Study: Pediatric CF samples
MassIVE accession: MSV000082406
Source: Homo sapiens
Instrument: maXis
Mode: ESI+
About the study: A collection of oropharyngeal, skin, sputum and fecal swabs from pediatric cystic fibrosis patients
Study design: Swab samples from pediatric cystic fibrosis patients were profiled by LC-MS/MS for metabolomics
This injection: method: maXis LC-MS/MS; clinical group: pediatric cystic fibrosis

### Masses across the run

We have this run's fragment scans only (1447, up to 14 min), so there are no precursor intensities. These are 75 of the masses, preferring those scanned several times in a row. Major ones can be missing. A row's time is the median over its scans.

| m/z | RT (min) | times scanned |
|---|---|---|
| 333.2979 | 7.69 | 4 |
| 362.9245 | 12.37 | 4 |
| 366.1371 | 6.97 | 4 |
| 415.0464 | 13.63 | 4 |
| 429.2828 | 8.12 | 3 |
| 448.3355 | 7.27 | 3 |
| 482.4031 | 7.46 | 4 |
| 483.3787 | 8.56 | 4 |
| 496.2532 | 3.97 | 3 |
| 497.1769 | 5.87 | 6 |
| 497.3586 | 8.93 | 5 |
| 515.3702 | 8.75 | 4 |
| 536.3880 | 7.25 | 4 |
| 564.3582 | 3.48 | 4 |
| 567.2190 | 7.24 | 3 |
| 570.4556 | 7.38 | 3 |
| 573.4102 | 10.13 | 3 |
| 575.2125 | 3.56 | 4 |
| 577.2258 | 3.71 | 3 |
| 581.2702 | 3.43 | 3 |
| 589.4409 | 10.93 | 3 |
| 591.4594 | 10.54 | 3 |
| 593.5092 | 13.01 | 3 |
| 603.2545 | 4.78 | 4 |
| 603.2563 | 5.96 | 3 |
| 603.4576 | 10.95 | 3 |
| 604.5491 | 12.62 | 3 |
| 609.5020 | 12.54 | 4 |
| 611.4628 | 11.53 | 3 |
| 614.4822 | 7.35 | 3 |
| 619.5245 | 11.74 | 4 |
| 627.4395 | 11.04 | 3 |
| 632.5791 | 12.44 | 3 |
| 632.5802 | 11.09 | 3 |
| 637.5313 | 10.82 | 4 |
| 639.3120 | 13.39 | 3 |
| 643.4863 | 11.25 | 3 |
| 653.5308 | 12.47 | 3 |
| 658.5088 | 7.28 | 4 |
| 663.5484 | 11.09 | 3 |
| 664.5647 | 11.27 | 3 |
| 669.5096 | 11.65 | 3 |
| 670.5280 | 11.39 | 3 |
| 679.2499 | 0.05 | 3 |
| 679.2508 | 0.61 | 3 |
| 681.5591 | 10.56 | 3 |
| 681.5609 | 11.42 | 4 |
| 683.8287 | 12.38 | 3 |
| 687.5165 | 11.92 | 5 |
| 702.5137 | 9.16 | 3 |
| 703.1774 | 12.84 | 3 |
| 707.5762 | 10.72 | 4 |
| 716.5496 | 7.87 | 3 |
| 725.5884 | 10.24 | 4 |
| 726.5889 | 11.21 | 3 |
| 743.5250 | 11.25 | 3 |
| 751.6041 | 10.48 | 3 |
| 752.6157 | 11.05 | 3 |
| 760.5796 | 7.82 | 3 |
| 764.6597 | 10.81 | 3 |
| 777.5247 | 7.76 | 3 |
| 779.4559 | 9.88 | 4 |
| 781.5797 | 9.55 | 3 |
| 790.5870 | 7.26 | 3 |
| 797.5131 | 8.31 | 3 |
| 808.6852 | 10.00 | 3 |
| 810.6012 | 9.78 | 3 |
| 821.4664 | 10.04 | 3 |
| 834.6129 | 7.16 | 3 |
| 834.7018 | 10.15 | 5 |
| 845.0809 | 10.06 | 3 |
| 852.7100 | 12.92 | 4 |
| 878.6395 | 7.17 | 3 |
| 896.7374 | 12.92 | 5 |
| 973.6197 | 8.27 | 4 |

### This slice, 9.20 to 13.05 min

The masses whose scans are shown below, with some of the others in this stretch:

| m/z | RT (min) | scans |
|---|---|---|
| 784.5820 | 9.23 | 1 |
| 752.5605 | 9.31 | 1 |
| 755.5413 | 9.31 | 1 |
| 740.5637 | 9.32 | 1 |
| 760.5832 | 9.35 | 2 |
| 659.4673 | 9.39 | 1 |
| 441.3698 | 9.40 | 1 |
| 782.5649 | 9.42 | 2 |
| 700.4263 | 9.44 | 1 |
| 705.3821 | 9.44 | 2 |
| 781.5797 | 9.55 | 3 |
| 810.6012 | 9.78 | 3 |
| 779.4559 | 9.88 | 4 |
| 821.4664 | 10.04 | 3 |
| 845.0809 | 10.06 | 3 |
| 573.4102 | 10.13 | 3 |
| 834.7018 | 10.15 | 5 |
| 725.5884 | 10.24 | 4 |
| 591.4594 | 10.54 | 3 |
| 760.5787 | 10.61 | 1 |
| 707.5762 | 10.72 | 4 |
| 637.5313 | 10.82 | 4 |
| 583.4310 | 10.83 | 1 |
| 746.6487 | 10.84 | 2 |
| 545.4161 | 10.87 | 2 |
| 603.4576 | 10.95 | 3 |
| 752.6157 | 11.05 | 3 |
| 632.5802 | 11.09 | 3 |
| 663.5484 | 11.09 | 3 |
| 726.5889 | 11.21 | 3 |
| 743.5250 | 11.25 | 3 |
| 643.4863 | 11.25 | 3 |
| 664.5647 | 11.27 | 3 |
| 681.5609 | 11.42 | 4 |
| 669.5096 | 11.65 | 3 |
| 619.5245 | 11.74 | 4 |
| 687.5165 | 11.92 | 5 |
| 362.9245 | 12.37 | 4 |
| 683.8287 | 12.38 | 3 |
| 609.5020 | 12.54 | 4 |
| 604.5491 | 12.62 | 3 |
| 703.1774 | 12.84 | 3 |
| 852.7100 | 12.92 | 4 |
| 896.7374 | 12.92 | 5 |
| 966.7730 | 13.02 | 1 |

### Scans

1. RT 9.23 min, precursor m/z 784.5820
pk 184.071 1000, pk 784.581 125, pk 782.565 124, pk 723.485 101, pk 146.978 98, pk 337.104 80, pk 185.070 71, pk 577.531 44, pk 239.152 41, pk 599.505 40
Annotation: Ion formula probably C44H83NO8P+.

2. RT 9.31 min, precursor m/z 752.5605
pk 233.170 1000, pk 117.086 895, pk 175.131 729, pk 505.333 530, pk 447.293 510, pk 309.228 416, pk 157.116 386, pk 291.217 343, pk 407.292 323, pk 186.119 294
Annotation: Ion formula probably C43H79NO7P+. A better scan would help confirm this.

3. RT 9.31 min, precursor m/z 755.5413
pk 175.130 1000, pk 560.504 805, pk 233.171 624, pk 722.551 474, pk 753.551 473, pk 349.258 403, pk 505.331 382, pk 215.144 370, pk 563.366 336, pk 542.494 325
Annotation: No formula scored well. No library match.

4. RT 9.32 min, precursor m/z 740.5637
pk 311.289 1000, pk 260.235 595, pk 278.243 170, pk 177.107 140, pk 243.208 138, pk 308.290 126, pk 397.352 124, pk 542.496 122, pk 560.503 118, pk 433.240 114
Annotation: Ion formula probably C42H78NO9+. A better scan would help confirm this. Some main peaks are unassigned, so the spectrum may be mixed.

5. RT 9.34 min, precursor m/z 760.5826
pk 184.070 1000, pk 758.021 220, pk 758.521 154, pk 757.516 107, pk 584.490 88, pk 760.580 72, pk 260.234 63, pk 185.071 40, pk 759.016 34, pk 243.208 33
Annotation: The ion is C42H83NO8P+.

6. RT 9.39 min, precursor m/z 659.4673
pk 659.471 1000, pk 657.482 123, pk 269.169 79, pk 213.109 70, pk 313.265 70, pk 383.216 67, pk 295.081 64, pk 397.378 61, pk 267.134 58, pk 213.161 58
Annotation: Ion formula probably C34H68NaO10+. This ion alone may not settle the call.

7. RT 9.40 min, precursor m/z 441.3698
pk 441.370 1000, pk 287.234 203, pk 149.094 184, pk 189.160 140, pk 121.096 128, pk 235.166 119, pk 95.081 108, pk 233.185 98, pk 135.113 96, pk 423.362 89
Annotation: Ion formula probably C30H49O2+.

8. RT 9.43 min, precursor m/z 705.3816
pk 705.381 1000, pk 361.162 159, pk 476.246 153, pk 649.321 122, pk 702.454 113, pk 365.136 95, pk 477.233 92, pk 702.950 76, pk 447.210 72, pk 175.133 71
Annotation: Ion formula probably C36H58NaO12+. A better scan would help confirm this.

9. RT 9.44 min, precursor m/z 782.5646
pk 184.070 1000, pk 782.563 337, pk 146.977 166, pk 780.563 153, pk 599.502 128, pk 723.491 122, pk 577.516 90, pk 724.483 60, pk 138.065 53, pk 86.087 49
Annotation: Ion formula probably C44H81NO8P+. A better scan would help confirm this.

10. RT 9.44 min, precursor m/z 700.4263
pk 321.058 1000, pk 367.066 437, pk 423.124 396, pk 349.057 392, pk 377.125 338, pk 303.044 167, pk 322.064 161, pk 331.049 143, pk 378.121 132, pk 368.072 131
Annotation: Ion formula probably C36H62NO12+. A better scan would help confirm this.
Peaks: 321.058 = C15H13O8+; 367.066 = C16H15O10+; 368.072 = C16H16O10+•; 377.125 = C22H19NO5+•

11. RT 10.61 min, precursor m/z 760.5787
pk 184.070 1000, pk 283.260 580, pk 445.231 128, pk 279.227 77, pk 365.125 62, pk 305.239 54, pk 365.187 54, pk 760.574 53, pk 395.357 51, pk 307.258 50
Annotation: Ion formula probably C42H83NO8P+. A better scan would help confirm this.

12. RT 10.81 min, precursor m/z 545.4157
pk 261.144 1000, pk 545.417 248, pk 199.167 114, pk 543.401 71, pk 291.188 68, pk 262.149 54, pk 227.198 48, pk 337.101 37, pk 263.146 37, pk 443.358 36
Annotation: Ion formula probably C32H58NaO5+. A better scan would help confirm this.

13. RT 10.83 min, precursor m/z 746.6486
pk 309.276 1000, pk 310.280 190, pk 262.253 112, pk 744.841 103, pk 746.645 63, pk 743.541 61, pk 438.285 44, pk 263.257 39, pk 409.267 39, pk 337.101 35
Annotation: Ion formula probably C43H88NO8+. This ion alone may not settle the call.

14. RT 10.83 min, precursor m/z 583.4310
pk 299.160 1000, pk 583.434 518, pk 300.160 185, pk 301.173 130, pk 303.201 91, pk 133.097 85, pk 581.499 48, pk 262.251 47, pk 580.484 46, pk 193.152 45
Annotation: Ion formula probably C37H59O5+. A better scan would help confirm this. Some main peaks are unassigned, so the spectrum may be mixed.

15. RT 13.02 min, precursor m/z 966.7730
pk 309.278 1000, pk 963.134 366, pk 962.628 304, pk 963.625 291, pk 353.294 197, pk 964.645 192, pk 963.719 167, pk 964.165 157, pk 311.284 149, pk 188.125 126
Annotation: No formula scored well. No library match.

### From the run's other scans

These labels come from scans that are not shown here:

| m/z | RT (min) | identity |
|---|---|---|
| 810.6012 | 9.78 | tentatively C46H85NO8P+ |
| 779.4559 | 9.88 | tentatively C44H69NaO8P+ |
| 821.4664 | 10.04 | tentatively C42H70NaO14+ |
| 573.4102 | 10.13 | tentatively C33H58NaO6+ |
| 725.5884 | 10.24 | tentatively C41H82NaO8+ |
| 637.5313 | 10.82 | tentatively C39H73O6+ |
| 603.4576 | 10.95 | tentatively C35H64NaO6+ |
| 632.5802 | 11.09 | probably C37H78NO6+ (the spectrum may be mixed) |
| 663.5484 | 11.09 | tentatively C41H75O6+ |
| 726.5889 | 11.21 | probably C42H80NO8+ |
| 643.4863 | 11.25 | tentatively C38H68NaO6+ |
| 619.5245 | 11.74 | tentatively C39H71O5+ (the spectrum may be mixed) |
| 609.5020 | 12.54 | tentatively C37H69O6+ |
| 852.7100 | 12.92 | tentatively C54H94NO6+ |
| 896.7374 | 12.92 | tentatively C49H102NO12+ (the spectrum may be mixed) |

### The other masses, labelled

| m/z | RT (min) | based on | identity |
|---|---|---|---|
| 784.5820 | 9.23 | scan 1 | tentatively C44H83NO8P+ |
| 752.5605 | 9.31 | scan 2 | tentatively C43H79NO7P+ |
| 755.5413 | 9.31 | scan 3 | unassigned |
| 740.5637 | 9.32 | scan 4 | tentatively C42H78NO9+ (the spectrum may be mixed) |
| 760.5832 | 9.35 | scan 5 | probably C42H83NO8P+ |
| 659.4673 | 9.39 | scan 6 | tentatively C34H68NaO10+ |
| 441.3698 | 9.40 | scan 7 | tentatively C30H49O2+ |
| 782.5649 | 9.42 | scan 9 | tentatively C44H81NO8P+ |
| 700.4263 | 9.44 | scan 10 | tentatively C36H62NO12+ |
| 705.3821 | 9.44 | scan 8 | tentatively C36H58NaO12+ |
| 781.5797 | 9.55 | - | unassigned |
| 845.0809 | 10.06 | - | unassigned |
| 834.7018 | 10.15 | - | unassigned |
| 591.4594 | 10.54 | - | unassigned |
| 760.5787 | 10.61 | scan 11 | tentatively C42H83NO8P+ |
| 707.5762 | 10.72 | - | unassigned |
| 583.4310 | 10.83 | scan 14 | tentatively C37H59O5+ (the spectrum may be mixed) |
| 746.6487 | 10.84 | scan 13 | tentatively C43H88NO8+ |
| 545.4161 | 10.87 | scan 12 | tentatively C32H58NaO5+ |
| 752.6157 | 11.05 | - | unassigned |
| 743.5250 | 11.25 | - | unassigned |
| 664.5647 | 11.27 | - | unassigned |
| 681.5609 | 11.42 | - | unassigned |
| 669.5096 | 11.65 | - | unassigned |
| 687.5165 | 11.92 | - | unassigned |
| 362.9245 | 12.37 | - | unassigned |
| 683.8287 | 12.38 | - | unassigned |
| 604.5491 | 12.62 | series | likely an ethoxylated polymer, one of a series with steps of C2H4O |
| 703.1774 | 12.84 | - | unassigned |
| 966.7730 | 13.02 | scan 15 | unassigned |